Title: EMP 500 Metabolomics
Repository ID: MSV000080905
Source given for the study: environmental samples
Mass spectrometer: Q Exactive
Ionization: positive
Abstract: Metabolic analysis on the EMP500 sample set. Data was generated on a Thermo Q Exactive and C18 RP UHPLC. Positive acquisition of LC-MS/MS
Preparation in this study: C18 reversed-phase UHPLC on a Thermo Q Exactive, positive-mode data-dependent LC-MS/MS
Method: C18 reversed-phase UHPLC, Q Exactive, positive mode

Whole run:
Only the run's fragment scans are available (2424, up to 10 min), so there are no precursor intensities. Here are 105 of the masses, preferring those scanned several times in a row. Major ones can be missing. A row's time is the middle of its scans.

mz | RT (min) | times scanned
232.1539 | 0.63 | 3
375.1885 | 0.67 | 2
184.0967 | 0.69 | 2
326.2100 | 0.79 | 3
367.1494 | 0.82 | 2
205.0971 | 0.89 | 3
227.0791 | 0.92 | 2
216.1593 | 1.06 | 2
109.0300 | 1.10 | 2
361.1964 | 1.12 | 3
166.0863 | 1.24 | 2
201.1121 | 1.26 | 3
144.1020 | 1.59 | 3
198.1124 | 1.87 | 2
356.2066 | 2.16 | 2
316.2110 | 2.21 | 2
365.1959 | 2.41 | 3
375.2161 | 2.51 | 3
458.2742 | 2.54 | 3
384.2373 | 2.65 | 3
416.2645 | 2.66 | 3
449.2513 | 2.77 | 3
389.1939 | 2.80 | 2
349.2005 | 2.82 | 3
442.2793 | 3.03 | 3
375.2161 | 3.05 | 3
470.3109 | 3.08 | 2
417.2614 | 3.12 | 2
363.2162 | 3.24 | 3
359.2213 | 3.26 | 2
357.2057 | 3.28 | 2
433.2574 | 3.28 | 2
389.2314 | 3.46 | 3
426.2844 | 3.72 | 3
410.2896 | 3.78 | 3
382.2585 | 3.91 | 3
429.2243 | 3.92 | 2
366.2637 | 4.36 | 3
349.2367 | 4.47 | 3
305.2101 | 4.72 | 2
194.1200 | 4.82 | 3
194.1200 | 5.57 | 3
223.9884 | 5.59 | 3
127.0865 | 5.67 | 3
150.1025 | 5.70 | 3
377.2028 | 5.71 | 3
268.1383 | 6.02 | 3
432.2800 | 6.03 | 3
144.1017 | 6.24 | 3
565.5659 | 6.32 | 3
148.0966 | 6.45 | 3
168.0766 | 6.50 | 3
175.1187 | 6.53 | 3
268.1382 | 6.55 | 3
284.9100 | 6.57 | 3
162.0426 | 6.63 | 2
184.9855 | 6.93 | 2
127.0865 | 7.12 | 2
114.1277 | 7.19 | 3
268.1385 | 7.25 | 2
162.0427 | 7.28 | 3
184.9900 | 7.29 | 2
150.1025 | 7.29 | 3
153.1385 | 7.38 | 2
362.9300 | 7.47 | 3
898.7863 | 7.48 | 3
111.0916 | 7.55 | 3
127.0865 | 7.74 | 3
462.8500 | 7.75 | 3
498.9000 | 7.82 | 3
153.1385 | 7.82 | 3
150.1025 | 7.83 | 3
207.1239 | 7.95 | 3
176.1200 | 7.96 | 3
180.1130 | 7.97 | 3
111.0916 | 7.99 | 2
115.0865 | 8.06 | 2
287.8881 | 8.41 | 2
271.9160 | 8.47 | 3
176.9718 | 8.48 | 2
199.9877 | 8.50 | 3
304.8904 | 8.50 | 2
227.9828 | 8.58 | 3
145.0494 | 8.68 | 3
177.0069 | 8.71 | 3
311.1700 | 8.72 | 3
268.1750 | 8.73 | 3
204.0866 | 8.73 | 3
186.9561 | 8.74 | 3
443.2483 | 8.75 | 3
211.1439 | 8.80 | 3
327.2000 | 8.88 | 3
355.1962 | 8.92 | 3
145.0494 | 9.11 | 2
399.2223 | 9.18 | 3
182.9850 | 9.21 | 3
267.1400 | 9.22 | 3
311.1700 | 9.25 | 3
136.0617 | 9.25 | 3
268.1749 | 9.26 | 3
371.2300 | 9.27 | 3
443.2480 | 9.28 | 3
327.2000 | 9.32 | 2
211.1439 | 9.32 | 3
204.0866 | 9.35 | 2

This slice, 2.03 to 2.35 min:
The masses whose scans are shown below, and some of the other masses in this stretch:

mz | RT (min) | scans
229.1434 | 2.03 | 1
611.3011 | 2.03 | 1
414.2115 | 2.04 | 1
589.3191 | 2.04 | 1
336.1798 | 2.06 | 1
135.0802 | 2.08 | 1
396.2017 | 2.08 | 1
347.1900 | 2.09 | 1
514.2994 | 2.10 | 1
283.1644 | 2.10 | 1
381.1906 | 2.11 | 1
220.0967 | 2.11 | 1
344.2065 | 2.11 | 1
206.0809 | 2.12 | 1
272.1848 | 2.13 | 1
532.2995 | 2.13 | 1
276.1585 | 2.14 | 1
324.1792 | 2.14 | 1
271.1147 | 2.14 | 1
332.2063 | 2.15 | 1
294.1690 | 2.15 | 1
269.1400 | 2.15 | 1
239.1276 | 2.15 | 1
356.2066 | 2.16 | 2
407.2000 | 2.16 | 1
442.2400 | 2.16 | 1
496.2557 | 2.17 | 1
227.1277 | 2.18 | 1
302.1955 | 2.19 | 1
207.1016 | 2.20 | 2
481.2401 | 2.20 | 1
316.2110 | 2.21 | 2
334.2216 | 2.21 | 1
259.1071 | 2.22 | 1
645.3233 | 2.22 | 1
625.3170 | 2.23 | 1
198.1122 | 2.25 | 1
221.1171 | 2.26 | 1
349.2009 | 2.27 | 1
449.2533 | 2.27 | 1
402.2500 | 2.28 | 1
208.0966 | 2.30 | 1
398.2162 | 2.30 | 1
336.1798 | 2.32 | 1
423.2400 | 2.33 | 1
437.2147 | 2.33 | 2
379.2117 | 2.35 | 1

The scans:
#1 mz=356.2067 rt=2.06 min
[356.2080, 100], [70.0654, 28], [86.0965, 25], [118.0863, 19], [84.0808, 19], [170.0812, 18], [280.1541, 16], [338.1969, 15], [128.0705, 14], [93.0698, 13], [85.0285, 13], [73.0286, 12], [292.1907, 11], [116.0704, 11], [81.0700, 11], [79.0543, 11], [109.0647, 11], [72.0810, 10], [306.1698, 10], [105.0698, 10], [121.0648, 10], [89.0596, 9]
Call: Lipid: CAR 11:3;O2 (C18H29NO6, [M+H]+). The places of the oxygens and of any double bond are not determined.

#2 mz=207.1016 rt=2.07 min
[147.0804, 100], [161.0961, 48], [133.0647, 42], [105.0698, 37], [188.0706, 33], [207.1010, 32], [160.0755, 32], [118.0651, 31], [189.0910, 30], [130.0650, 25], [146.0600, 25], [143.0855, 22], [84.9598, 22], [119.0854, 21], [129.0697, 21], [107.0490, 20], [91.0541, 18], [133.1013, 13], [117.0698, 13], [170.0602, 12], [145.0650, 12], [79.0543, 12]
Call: Assigned product ions: 161.0961 C11H13O+, 147.0804 C10H11O+. Ion formula C12H15O3+; adduct and structure open. Confidence 1.00.

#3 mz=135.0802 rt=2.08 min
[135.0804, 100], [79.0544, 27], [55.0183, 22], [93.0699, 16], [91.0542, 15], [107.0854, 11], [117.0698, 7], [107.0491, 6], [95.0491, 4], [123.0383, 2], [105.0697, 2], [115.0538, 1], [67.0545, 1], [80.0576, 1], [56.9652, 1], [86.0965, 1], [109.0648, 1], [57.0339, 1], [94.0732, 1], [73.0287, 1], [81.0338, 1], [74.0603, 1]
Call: Ion formula C9H11O+; adduct and structure open. Confidence 0.99.

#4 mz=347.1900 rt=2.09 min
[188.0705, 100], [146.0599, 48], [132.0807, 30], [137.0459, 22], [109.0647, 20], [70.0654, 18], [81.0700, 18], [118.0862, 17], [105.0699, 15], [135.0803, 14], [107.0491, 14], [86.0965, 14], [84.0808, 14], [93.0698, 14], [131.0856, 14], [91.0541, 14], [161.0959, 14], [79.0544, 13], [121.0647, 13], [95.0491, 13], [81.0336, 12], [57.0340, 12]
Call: By mass alone: 132.0807 C9H10N+, 118.0862 C5H12NO2+, 109.0647 C7H9O+, 81.0700 C6H9+, 70.0654 C4H8N+.

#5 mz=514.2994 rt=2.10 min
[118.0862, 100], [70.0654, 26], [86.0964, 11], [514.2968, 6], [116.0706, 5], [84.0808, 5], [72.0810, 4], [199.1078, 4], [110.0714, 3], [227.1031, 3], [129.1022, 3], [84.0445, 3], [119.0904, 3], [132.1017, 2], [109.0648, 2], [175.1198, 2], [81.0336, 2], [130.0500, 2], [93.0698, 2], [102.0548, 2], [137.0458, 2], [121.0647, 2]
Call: Ion formula probably C25H41N5NaO5+. Another ion of the same compound would help confirm this. Confidence 0.75.

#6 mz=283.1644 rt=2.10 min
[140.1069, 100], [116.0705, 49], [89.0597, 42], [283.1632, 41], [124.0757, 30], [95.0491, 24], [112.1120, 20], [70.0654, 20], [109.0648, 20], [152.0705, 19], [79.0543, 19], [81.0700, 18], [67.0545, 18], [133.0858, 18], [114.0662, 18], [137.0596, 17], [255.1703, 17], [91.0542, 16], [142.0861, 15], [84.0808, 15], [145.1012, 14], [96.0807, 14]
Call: Neutral losses: CO to 255.1703. Ion formula probably C14H23N2O4+. This scan alone may not settle the call. Confidence 0.70.

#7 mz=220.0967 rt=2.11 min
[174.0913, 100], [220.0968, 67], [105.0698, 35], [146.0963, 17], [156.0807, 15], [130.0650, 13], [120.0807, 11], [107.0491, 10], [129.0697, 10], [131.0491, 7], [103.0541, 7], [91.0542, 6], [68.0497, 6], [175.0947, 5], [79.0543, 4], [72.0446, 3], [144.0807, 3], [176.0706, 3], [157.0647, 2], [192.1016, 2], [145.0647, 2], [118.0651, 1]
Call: Fragment formulas: 174.0913 C11H12NO+, 146.0963 C10H12N+, 105.0698 C8H9+. Ion formula C12H14NO3+; adduct and structure open. Confidence 0.99. Likely class: Carboxylic acids and derivatives.

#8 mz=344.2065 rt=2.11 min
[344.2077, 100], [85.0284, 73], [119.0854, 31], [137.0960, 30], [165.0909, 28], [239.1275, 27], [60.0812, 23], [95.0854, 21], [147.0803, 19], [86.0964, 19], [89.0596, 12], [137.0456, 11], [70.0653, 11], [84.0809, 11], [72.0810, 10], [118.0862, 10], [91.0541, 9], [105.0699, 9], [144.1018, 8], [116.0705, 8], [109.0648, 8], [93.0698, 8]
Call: CAR 10:2;O2, C17H29NO6, [M+H]+; acylcarnitine by its class-specific fragments. The places of the oxygens and of any double bond are not determined.

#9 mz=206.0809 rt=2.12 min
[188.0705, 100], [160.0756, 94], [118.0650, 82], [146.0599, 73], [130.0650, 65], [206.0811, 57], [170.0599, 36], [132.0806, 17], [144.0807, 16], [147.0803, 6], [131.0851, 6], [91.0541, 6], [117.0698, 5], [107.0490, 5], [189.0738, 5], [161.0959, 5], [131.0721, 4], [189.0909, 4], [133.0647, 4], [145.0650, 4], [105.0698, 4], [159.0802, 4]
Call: Neutral formula C11H11NO3 ([M+H]+); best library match Indolelactic acid, SMILES OC(=O)C(O)Cc1c[nH]c2ccccc12. Compound class: Indoles and derivatives.

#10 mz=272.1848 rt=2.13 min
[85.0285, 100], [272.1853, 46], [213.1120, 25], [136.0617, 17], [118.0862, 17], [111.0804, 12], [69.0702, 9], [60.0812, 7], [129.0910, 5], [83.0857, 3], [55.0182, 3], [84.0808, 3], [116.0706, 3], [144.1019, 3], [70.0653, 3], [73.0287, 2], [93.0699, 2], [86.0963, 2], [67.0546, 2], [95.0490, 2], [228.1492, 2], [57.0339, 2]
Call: Assigned ions: 213.1120 C11H17O4+, 118.0862 C5H12NO2+, 85.0285 C4H5O2+. Lipid: CAR 7:1 (C14H25NO4, [M+H]+).

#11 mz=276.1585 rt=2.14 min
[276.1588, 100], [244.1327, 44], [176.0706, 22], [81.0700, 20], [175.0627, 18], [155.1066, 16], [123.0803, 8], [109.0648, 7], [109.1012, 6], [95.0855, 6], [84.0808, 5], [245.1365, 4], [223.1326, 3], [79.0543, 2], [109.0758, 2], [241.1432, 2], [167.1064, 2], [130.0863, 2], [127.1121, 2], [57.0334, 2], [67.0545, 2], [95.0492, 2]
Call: Fragments: 244.1327 C15H18NO2+, 176.0706 C10H10NO2+, 155.1066 C9H15O2+, 81.0700 C6H9+. Ion formula probably C16H22NO3+. Confidence 0.89.

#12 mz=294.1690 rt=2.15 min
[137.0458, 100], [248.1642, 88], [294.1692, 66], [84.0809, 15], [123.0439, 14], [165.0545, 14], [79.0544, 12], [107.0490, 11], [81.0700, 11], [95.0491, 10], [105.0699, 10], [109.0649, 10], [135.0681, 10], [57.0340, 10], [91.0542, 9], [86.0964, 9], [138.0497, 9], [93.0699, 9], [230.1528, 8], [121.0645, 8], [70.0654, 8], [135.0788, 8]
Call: Neutral losses: CH2O2 to 248.1642. Assigned product ions: 248.1642 C15H22NO2+, 123.0439 C7H7O2+, 84.0809 C5H10N+. Ion formula C16H24NO4+; adduct and structure open. Confidence 0.98.

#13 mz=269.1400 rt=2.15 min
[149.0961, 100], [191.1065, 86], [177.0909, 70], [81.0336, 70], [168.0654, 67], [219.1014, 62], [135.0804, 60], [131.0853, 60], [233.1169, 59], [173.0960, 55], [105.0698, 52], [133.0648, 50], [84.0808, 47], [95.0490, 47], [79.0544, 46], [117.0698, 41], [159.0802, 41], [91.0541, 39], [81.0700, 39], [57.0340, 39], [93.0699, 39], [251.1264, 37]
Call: By mass alone: 149.0961 C10H13O+, 135.0804 C9H11O+, 131.0853 C10H11+, 105.0698 C8H9+, 81.0336 C5H5O+. Tentative formulas, best first: C14H22ClN2O+, score 0.08.

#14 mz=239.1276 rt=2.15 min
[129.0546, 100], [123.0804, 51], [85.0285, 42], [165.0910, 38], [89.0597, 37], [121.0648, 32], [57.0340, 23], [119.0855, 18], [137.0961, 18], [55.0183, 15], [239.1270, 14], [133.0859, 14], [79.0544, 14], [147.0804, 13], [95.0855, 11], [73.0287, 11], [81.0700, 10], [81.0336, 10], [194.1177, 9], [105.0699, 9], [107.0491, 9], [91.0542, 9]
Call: Fragment formulas: 165.0910 C10H13O2+, 129.0546 C6H9O3+, 123.0804 C8H11O+, 85.0285 C4H5O2+. Ion formula C13H19O4+; adduct and structure open. Confidence 0.99.

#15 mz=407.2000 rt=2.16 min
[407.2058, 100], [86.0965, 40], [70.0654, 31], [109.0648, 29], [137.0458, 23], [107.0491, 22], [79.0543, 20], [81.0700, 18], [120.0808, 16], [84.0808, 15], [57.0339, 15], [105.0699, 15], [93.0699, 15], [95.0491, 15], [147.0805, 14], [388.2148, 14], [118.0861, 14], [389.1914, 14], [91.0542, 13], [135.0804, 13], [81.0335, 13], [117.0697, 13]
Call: Neutral losses: H2O to 389.1914. By mass alone: 137.0458 C5H5N4O+, 109.0648 C7H9O+, 86.0965 C5H12N+, 79.0543 C6H7+, 70.0654 C4H8N+. Tentative formulas, best first: C17H31N2O9+, score 0.13.

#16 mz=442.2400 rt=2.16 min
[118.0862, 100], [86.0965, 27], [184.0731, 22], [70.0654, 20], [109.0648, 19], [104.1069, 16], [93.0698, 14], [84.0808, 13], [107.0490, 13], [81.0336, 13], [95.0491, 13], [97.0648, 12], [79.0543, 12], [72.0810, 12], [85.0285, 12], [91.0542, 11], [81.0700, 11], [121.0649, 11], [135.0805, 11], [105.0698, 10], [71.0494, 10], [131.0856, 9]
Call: Ion formula probably C25H33N2O5+. The selected precursor is its M+1 isotope peak. Confidence 0.58.

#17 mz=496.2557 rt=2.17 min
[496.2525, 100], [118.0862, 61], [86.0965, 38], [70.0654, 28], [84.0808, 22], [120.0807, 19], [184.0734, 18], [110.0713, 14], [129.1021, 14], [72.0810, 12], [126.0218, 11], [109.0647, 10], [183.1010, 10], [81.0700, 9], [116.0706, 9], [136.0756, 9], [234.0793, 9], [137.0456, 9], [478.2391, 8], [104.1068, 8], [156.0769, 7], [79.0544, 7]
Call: By mass alone: 120.0807 C8H10N+, 118.0862 C5H12NO2+, 86.0965 C5H12N+, 84.0808 C5H10N+, 70.0654 C4H8N+.

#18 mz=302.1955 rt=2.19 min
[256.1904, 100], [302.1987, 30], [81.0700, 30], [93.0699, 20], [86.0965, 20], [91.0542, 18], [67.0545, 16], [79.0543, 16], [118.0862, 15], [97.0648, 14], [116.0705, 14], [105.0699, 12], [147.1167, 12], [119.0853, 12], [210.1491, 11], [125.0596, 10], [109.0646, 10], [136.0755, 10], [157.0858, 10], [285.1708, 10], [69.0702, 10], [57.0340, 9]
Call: Ion formula C15H28NO5+; adduct and structure open. Confidence 0.99.

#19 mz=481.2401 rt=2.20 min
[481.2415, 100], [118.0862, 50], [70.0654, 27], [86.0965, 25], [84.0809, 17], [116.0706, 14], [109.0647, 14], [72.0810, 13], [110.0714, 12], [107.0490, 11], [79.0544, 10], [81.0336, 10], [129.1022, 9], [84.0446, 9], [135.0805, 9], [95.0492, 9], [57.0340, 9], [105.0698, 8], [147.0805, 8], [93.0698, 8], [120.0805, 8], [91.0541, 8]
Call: By mass alone: 118.0862 C5H12NO2+, 116.0706 C5H10NO2+, 86.0965 C5H12N+, 84.0809 C5H10N+, 70.0654 C4H8N+. Tentative formulas, best first: C21H33N6O7+, score 0.10.

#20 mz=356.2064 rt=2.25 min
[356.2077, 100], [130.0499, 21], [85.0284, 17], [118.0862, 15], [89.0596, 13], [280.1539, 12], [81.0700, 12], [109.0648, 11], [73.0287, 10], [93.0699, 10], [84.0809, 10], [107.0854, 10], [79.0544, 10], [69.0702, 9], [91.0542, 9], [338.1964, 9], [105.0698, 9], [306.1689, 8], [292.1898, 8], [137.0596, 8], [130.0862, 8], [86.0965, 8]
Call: Neutral losses: H2O to 338.1964, CH2O2 + H2O to 292.1898. Ion formula probably C18H30NO6+. This scan alone may not settle the call. Confidence 0.78.

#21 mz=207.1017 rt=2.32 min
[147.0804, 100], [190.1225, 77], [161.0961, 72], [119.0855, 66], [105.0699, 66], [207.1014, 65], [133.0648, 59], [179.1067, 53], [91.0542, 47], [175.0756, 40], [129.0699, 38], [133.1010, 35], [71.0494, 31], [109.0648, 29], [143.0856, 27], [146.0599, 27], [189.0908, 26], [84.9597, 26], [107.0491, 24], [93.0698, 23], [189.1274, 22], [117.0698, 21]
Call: Peaks explained: 161.0961 C11H13O+, 147.0804 C10H11O+, 119.0855 C9H11+, 105.0699 C8H9+. Ion formula C12H15O3+; adduct and structure open. Confidence 1.00.

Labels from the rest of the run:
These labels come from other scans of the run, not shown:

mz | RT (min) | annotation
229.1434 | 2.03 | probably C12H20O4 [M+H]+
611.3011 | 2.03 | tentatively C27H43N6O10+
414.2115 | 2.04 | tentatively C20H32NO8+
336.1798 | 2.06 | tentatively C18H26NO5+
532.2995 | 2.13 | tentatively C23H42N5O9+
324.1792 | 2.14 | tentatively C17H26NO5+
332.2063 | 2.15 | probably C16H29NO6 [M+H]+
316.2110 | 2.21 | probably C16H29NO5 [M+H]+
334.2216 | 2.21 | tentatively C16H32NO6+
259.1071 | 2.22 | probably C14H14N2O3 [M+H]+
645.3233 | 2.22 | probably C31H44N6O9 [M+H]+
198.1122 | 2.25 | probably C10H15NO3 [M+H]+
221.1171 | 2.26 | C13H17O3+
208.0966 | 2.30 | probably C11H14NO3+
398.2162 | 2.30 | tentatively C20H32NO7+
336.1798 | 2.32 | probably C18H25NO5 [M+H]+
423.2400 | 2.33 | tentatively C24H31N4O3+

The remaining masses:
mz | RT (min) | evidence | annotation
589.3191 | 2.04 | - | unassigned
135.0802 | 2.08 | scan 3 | C9H11O+
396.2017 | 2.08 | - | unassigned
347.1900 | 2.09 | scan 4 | unassigned
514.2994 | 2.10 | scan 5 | tentatively C25H41N5NaO5+
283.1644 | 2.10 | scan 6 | tentatively C14H23N2O4+
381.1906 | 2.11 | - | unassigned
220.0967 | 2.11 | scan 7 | C12H14NO3+
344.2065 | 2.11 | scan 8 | CAR 10:2;O2, C17H29NO6 [M+H]+
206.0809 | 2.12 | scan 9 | putatively Indolelactic acid, C11H11NO3 [M+H]+
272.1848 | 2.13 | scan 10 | CAR 7:1, C14H25NO4 [M+H]+
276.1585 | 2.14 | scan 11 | tentatively C16H22NO3+
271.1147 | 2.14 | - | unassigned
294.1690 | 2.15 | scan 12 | C16H24NO4+
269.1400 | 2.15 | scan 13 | unassigned
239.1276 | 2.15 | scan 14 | C13H19O4+
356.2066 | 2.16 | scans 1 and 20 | CAR 11:3;O2, C18H29NO6 [M+H]+
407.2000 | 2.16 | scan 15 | unassigned
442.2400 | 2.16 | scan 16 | perhaps an isotope peak of C25H33N2O5+
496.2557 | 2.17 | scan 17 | unassigned
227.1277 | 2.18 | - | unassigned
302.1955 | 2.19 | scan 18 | C15H28NO5+
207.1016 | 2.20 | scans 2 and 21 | C12H15O3+
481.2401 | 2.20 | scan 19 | unassigned
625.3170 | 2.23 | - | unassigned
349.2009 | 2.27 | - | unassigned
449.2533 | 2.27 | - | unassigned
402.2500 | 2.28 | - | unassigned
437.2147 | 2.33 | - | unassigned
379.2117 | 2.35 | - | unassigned